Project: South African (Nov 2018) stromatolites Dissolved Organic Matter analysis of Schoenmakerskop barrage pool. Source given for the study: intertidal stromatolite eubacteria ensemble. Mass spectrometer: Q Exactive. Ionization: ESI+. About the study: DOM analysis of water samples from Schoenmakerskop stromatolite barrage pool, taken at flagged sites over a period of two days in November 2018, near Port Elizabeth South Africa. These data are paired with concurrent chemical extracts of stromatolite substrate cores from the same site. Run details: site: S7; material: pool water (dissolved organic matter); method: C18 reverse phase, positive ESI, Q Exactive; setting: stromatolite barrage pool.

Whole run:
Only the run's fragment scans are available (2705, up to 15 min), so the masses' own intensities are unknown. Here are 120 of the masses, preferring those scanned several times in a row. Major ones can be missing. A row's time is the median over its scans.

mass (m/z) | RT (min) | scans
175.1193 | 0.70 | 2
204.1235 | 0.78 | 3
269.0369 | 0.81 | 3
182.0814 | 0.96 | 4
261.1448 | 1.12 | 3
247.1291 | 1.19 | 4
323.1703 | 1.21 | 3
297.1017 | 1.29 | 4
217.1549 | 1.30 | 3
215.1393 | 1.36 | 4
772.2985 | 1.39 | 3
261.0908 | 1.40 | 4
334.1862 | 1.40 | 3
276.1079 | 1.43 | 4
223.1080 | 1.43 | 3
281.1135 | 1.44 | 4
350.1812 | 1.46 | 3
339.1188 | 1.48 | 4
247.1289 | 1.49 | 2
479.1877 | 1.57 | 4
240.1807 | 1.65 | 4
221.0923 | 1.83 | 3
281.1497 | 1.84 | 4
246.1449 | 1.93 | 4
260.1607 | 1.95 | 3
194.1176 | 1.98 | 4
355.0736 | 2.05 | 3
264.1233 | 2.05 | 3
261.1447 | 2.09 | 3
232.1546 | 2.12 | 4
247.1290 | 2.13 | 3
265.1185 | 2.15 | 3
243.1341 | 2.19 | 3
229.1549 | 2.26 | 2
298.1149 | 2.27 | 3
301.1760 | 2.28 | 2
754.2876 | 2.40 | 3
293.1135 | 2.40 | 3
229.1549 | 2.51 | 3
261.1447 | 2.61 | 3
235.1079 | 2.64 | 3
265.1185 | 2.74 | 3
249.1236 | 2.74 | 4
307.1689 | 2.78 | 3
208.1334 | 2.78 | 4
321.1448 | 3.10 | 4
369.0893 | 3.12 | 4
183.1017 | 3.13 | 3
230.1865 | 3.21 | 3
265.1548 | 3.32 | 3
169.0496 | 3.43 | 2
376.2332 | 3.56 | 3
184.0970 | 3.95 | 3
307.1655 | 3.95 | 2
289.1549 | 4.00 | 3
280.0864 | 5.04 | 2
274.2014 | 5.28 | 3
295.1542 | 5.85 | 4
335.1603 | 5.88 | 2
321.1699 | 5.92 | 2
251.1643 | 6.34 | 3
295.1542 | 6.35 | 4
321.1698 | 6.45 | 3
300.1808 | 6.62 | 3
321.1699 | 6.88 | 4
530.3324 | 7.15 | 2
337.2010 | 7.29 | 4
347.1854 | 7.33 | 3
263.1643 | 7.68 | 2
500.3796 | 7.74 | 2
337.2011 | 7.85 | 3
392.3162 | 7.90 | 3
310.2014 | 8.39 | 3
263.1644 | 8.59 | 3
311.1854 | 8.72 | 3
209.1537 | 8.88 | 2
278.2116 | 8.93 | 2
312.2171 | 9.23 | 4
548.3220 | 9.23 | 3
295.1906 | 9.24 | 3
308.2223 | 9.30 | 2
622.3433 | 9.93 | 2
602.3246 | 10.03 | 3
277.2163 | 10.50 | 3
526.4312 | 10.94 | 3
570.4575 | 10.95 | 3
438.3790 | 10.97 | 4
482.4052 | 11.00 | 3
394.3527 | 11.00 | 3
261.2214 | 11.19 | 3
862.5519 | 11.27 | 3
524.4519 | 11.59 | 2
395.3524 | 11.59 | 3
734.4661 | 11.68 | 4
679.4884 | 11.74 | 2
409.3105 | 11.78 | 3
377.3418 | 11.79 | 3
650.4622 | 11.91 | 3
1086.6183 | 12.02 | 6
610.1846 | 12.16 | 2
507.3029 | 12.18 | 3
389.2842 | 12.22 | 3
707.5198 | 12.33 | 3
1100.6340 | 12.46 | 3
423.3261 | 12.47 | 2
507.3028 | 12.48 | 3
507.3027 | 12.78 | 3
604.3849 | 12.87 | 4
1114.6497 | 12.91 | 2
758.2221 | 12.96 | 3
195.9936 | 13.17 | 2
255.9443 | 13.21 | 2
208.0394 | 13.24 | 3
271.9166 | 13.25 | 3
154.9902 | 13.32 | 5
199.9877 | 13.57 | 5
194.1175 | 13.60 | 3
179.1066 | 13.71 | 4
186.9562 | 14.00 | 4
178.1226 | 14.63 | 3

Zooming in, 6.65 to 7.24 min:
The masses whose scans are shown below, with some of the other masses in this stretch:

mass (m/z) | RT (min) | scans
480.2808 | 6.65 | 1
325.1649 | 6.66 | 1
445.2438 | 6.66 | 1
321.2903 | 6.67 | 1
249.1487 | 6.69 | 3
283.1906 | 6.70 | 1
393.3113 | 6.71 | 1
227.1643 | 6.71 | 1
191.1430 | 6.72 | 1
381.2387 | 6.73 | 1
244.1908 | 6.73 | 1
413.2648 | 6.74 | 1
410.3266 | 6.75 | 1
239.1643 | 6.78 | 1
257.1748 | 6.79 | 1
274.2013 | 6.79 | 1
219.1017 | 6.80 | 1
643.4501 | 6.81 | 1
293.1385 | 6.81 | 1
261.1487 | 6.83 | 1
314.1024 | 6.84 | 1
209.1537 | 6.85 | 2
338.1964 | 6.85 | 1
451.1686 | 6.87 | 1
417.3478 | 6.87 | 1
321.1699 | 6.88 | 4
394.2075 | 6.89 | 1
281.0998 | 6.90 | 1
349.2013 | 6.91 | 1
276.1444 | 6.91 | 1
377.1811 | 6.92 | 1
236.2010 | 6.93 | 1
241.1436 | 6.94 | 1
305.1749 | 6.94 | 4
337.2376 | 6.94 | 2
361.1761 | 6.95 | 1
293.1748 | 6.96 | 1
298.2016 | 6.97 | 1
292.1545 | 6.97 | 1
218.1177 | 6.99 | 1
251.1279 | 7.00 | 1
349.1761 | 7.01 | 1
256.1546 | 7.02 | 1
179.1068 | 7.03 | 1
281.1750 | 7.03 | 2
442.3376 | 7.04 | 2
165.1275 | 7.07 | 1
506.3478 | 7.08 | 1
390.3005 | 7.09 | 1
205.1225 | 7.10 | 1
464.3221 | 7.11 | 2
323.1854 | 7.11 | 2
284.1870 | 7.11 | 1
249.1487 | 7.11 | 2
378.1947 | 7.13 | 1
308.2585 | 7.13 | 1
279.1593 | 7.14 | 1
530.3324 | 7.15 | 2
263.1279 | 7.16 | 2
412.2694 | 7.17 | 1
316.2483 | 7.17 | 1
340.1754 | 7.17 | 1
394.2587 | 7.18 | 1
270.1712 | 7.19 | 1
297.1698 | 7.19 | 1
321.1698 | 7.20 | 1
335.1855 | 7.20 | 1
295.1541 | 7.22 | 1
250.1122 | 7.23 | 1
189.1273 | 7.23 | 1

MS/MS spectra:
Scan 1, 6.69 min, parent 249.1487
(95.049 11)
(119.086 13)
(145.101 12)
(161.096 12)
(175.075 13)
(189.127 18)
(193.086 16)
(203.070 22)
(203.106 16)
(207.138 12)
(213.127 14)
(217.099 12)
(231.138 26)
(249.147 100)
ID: Assigned product ions: 231.138 C15H19O2+, 189.127 C13H17O+. Likely formula C15H20O3 ([M+H]+, ion C15H21O3+). Estimated probability 0.77.

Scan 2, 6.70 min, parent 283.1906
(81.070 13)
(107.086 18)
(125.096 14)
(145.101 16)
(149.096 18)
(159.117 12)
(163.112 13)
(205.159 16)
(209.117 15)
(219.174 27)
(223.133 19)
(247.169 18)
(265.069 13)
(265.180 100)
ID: Peaks explained: 265.180 C16H25O3+, 247.169 C16H23O2+, 223.133 C13H19O3+, 219.174 C15H23O+, 149.096 C10H13O+, 107.086 C8H11+. Likely formula C16H26O4 ([M+H]+, ion C16H27O4+). Estimated probability 0.94.

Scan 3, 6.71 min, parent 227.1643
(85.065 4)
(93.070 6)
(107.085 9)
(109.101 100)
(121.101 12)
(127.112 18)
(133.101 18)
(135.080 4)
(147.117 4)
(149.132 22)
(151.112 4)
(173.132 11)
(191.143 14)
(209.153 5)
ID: Assigned product ions: 191.143 C13H19O+, 149.132 C11H17+, 127.112 C8H15O+, 109.101 C8H13+. Likely formula C13H22O3 ([M+H]+, ion C13H23O3+). Estimated probability 0.92.

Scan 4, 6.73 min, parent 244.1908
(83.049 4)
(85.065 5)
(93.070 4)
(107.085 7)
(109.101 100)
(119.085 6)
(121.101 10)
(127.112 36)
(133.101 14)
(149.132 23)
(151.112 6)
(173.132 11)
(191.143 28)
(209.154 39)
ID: Appears at about the same time as scan 3, and together they fit one molecule, C13H22O3, as [M+H]+ there and [M+NH4]+ here. So this ion is probably C13H26NO3+.

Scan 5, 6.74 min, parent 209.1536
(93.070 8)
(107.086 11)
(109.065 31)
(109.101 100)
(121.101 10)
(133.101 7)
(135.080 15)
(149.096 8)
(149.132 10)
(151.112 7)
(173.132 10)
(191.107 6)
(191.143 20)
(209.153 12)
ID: Assigned ions: 109.101 C8H13+, 109.065 C7H9O+. The ion is C13H21O2+. Estimated probability 1.00.

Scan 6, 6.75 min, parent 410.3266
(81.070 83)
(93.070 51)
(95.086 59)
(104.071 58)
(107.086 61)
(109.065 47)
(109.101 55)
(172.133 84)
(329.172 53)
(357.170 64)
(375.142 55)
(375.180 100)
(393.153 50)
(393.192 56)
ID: Assigned ions: 172.133 C9H18NO2+, 107.086 C8H11+, 95.086 C7H11+, 81.070 C6H9+. Ion formula probably C24H44NO4+. Estimated probability 0.79.

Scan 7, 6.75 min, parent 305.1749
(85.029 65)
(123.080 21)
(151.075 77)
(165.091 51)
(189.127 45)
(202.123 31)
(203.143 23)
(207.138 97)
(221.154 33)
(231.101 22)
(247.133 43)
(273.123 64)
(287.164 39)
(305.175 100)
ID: Assigned product ions: 207.138 C13H19O2+, 151.075 C9H11O2+, 85.029 C4H5O2+. The ion is C18H25O4+. Estimated probability 1.00.

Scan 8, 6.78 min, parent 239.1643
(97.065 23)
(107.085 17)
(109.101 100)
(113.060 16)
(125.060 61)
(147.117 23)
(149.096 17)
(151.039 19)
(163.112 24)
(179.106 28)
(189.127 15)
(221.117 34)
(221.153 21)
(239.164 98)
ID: Fragments: 179.106 C11H15O2+, 163.112 C11H15O+, 125.060 C7H9O2+, 109.101 C8H13+. The ion is C14H23O3+. Estimated probability 1.00.

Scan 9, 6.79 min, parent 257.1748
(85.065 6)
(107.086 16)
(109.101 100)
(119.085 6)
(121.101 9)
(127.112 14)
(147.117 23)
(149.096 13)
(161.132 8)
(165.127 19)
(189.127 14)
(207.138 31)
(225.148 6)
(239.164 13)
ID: Fragments: 207.138 C13H19O2+, 165.127 C11H17O+, 147.117 C11H15+, 109.101 C8H13+. Likely formula C14H24O4 ([M+H]+, ion C14H25O4+). Estimated probability 0.92.

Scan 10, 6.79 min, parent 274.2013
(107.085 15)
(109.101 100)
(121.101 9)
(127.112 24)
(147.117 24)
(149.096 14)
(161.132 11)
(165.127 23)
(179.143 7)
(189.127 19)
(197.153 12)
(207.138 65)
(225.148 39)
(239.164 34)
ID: Appears at about the same time as scan 9, and the two masses fit one molecule, C14H24O4, as [M+H]+ there and [M+NH4]+ here. The ion is then C14H28NO4+.

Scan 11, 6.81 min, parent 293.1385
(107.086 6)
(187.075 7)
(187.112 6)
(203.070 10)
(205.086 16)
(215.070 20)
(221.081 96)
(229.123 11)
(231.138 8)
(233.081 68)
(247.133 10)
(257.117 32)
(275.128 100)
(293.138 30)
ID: Fragments: 275.128 C16H19O4+, 233.081 C13H13O4+, 221.081 C12H13O4+. Likely formula C16H20O5 ([M+H]+, ion C16H21O5+). Estimated probability 0.79.

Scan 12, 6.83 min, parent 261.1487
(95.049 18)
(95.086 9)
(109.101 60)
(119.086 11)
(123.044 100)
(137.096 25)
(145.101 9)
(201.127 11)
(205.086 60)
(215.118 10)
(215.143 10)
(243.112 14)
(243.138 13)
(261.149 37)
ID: Fragment formulas: 123.044 C7H7O2+, 109.101 C8H13+. The ion is C16H21O3+. Estimated probability 0.99.

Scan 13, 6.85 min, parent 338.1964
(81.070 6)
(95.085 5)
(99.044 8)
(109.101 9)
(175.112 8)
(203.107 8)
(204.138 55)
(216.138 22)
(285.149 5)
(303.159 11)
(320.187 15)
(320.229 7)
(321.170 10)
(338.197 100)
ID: The ion is C18H28NO5+. Estimated probability 1.00.

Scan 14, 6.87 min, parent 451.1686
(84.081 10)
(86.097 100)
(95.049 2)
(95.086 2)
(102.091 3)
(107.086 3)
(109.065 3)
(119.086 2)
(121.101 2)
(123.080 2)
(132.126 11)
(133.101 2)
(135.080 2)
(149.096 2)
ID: Formula candidates: C25H27N2O4S+, score 0.77. Top candidate: [M+H]+ of C25H26N2O4S. If C25H27N2O4S+: assigned ions: 86.097 C5H12N+, 84.081 C5H10N+.

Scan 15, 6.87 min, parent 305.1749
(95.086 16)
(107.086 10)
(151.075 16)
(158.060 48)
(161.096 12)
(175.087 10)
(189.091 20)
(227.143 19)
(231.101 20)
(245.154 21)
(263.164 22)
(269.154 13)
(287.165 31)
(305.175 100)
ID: The ion is C18H25O4+. This scan alone may not settle the call. Estimated probability 0.98.

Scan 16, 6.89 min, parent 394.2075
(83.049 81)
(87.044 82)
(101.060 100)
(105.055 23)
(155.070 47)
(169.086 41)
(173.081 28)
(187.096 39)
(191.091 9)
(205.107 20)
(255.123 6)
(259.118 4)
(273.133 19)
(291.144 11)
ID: Peaks explained: 101.060 C5H9O2+, 87.044 C4H7O2+, 83.049 C5H7O+. Likely formula C17H28O9 ([M+NH4]+, ion C17H32NO9+). Estimated probability 1.00. Class: Carboxylic acids and derivatives.
Chance of each structure for C17H28O9 [M+NH4]+:
CCC(O)CC(=O)OC(C)CC(=O)OC(C)CC(=O)OC(C)CC(=O)O (in silico) 9%
COC(=O)CC(C)OC(=O)CC(C)OC(=O)CC(C)OC(=O)CC(C)O (in silico) 3%
not listed 88%

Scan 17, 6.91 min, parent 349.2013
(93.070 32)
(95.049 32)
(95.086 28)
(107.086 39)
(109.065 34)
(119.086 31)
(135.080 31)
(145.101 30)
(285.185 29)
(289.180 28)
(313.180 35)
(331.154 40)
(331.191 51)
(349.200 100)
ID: Assigned ions: 331.191 C20H27O4+, 313.180 C20H25O3+, 107.086 C8H11+. Likely formula C20H28O5 ([M+H]+, ion C20H29O5+). Estimated probability 0.87.

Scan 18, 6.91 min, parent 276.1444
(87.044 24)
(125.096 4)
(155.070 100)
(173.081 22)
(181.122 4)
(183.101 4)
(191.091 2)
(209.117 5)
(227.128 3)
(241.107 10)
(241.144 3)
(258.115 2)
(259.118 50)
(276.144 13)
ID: Fragments: 259.118 C12H19O6+, 173.081 C8H13O4+, 155.070 C8H11O3+, 87.044 C4H7O2+. The ion is C12H22NO6+. Estimated probability 1.00.

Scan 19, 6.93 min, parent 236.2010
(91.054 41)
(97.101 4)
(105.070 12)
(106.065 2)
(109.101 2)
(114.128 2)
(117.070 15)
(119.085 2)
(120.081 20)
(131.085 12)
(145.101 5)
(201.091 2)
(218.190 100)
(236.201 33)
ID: Peaks explained: 218.190 C15H24N+, 120.081 C8H10N+, 117.070 C9H9+, 91.054 C7H7+. Likely formula C15H25NO ([M+H]+, ion C15H26NO+). Estimated probability 0.99. Class: Benzene and substituted derivatives.
Chance of each structure for C15H25NO [M+H]+:
2-amino-1-phenylnonan-3-ol, CCCCCCC(O)C(N)Cc1ccccc1 23%
2-amino-7-methyl-1-phenyloctan-3-ol, CC(C)CCCC(O)C(N)Cc1ccccc1 4%
not listed 73%

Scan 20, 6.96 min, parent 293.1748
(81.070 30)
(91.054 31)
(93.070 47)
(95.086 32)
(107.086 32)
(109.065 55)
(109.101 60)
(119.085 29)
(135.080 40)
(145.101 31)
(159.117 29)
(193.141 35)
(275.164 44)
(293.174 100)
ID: Fragment formulas: 275.164 C17H23O3+, 135.080 C9H11O+, 109.101 C8H13+, 109.065 C7H9O+, 95.086 C7H11+, 93.070 C7H9+. The ion is C17H25O4+. Estimated probability 1.00.

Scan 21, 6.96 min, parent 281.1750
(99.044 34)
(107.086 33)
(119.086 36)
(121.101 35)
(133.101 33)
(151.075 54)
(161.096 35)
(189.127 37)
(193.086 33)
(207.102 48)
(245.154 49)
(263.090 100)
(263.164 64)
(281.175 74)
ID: Fragments: 263.164 C16H23O3+, 245.154 C16H21O2+, 151.075 C9H11O2+. Likely formula C16H24O4 ([M+H]+, ion C16H25O4+). Estimated probability 0.95.

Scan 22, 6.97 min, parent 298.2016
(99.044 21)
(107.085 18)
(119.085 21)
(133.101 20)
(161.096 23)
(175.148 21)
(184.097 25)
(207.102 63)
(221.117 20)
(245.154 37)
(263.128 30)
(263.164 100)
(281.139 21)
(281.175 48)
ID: Elutes with scan 21, and together they fit one molecule, C16H24O4, as [M+H]+ there and [M+NH4]+ here. So this ion is probably C16H28NO4+.

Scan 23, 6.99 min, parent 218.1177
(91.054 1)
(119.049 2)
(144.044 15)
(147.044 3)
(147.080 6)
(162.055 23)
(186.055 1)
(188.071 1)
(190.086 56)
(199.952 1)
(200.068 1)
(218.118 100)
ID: Assigned product ions: 190.086 C11H12NO2+, 162.055 C9H8NO2+, 144.044 C9H6NO+. Likely formula C13H15NO2 ([M+H]+, ion C13H16NO2+). Estimated probability 0.89.
Chance of each structure for C13H15NO2 [M+H]+:
2,4-diethoxyquinoline, CCOc1cc(OCC)c2ccccc2n1 22%
not listed 78%

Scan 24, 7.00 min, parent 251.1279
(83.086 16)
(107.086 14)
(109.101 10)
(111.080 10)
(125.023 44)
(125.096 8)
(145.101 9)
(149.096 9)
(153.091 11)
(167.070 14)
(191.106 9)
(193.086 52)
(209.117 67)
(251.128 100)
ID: Peaks explained: 209.117 C12H17O3+, 193.086 C11H13O3+, 125.023 C6H5O3+, 83.086 C6H11+. The ion is C14H19O4+. Estimated probability 1.00.

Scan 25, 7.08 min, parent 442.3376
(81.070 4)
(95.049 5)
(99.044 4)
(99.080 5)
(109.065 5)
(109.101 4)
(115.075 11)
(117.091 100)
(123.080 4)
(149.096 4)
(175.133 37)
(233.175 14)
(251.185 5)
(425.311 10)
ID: Fragments: 233.175 C12H25O4+, 175.133 C9H19O3+, 117.091 C6H13O2+. Likely PPG (7), CC(O)COC(C)COC(C)COC(C)COC(C)COC(C)COC(C)CO or a close isomer (C21H44O8, [M+NH4]+). Estimated probability 0.79.
Chance of each structure for C21H44O8 [M+NH4]+:
PPG (7), CC(O)COC(C)COC(C)COC(C)COC(C)COC(C)COC(C)CO 44%
OCCCOCCCOCCCOCCCOCCCOCCCOCCCO 10%
CC(O)COCC(C)OCC(C)OCC(C)OCC(C)OCC(C)OCC(C)O 7%
not listed 39%

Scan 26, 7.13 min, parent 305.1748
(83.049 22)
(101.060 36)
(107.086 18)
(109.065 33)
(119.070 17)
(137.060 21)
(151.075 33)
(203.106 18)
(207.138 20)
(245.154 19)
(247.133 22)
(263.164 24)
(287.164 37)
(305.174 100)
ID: Peaks explained: 287.164 C18H23O3+, 263.164 C16H23O3+, 247.133 C15H19O3+, 151.075 C9H11O2+, 109.065 C7H9O+, 101.060 C5H9O2+. The ion is C18H25O4+. Estimated probability 1.00.

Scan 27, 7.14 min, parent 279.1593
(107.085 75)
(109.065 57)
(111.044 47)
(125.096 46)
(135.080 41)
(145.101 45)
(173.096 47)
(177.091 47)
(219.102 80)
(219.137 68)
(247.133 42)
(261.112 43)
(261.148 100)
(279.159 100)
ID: Fragments: 261.148 C16H21O3+, 219.137 C14H19O2+, 219.102 C13H15O3+, 107.085 C8H11+. The ion is C16H23O4+. Estimated probability 1.00.

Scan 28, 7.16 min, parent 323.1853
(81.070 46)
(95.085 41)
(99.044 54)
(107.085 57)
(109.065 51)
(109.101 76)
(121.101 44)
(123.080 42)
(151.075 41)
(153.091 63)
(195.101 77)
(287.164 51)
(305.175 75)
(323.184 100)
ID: Fragments: 305.175 C18H25O4+, 195.101 C11H15O3+, 153.091 C9H13O2+, 109.101 C8H13+, 107.085 C8H11+, 99.044 C5H7O2+. The ion is C18H27O5+. Estimated probability 0.99.

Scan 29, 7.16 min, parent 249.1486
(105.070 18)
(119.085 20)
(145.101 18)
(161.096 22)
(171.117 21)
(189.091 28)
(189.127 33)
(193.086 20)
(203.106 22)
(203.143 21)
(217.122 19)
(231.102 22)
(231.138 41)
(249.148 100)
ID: Peaks explained: 231.138 C15H19O2+, 189.127 C13H17O+, 189.091 C12H13O2+, 161.096 C11H13O+. Likely formula C15H20O3 ([M+H]+, ion C15H21O3+). Estimated probability 0.85.
Chance of each structure for C15H20O3 [M+H]+:
parthenolide, C=C1C(=O)OC2C1CCC(C)=CCCC1(C)OC21 16%
Tamaulipin A, C=C1C(=O)OC2C=C(C)CC(O)C=C(C)CCC12 5%
Glechomafuran, Cc1coc2c1CC1OC1(C)CCC1OC1(C)C2 4%
not listed 75%

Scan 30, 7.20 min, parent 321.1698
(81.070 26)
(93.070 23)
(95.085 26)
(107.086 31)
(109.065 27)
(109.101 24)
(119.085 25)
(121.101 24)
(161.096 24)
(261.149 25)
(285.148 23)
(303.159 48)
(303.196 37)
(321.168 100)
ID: Assigned ions: 303.159 C18H23O4+, 109.065 C7H9O+, 107.086 C8H11+. Ion formula probably C18H25O5+. Estimated probability 0.82.

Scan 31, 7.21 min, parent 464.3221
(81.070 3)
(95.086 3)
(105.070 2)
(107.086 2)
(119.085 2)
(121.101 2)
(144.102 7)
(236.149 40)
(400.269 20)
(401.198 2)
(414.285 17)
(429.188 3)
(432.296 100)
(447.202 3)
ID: Fragments: 432.296 C22H42NO7+, 414.285 C22H40NO6+, 400.269 C21H38NO6+, 236.149 C10H22NO5+. Ion formula probably C23H46NO8+. Estimated probability 0.57.

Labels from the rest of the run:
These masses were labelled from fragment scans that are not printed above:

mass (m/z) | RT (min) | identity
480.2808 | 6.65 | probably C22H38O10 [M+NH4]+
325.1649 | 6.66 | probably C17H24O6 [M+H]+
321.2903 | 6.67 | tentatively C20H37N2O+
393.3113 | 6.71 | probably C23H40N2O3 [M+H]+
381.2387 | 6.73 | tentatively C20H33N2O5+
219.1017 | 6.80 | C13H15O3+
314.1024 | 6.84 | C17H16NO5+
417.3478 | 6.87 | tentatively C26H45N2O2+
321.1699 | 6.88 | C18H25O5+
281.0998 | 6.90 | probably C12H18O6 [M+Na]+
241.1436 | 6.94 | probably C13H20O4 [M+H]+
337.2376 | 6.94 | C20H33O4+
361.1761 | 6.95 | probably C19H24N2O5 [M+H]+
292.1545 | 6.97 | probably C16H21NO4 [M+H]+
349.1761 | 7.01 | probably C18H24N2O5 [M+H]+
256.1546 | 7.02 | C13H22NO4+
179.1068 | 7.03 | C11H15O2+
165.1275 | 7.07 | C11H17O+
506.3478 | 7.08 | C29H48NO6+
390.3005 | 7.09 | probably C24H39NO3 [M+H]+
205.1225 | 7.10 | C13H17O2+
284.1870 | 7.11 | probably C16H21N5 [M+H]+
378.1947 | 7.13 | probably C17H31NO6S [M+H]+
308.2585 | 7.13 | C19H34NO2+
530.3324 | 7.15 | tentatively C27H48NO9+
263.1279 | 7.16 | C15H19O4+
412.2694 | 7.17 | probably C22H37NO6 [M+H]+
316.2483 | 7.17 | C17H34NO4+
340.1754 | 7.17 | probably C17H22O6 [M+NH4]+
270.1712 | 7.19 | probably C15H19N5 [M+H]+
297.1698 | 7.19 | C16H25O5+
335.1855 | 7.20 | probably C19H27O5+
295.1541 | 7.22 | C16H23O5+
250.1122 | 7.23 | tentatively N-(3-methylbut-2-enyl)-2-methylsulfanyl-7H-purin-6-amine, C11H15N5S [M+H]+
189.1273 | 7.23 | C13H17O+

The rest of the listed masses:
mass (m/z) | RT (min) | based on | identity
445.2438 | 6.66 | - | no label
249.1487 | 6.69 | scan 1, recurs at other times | probably C15H20O3 [M+H]+ (perhaps background, or a peak's tail)
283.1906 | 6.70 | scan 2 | probably C16H26O4 [M+H]+
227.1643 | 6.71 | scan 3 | probably C13H22O3 [M+H]+
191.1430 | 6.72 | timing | probably [M+H-2H2O]+ of the molecule that gives 227.1643 (C13H22O3)
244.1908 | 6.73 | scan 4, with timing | probably [M+NH4]+ of the molecule that gives 227.1643 (C13H22O3)
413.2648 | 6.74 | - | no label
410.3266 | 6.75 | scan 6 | tentatively C24H44NO4+
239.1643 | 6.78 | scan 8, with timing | probably [M+H-H2O]+ of the molecule that gives 257.1748 (C14H24O4)
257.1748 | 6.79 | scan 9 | probably C14H24O4 [M+H]+
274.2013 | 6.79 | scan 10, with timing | probably [M+NH4]+ of the molecule that gives 257.1748 (C14H24O4)
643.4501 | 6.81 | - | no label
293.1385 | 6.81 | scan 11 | probably C16H20O5 [M+H]+
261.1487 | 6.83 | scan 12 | C16H21O3+
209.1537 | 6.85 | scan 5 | C13H21O2+
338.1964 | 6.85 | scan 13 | C18H28NO5+
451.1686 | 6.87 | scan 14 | no label
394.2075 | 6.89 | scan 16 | probably C17H28O9 [M+NH4]+
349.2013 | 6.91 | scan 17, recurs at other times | probably C20H28O5 [M+H]+ (perhaps background, or a peak's tail)
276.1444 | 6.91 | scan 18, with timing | probably [M+NH4]+ of the molecule that gives 281.0998 (C12H18O6)
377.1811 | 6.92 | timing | probably [M+H]+ of the molecule that gives 394.2075 (C17H28O9)
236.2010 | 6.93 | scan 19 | probably C15H25NO [M+H]+
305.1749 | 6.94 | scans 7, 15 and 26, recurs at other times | C18H25O4+ (perhaps background, or a peak's tail)
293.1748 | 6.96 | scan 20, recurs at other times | C17H25O4+ (perhaps background, or a peak's tail)
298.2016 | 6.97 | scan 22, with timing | probably [M+NH4]+ of the molecule that gives 281.1750 (C16H24O4)
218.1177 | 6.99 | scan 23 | probably C13H15NO2 [M+H]+
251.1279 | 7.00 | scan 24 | C14H19O4+
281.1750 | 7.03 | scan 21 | probably C16H24O4 [M+H]+
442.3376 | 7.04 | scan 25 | likely PPG (7) or an isomer, C21H44O8 [M+NH4]+, usually a lab contaminant
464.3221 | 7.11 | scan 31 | tentatively C23H46NO8+
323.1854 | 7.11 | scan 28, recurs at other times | C18H27O5+ (perhaps background, or a peak's tail)
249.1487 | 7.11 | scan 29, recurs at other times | probably C15H20O3 [M+H]+ (perhaps background, or a peak's tail)
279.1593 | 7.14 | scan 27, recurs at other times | C16H23O4+ (perhaps background, or a peak's tail)
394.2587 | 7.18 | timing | probably [M+H-H2O]+ of the molecule that gives 412.2694 (C22H37NO6)
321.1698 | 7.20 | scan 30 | tentatively C18H25O5+

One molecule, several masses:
- At 6.71 min, 3 masses probably come from one molecule, C13H22O3: 227.1643 [M+H]+, 244.1908 [M+NH4]+ and 191.1430 [M+H-2H2O]+.
- At 6.79 min, 3 masses probably come from one molecule, C14H24O4: 257.1748 [M+H]+, 274.2013 [M+NH4]+ and 239.1643 [M+H-H2O]+.
- At 6.89 min, 2 masses probably come from one molecule, C17H28O9: 394.2075 [M+NH4]+ and 377.1811 [M+H]+.
- At 6.90 min, 2 masses probably come from one molecule, C12H18O6: 281.0998 [M+Na]+ and 276.1444 [M+NH4]+.
- At 7.03 min, 2 masses probably come from one molecule, C16H24O4: 281.1750 [M+H]+ and 298.2016 [M+NH4]+.
- At 7.17 min, 2 masses probably come from one molecule, C22H37NO6: 412.2694 [M+H]+ and 394.2587 [M+H-H2O]+.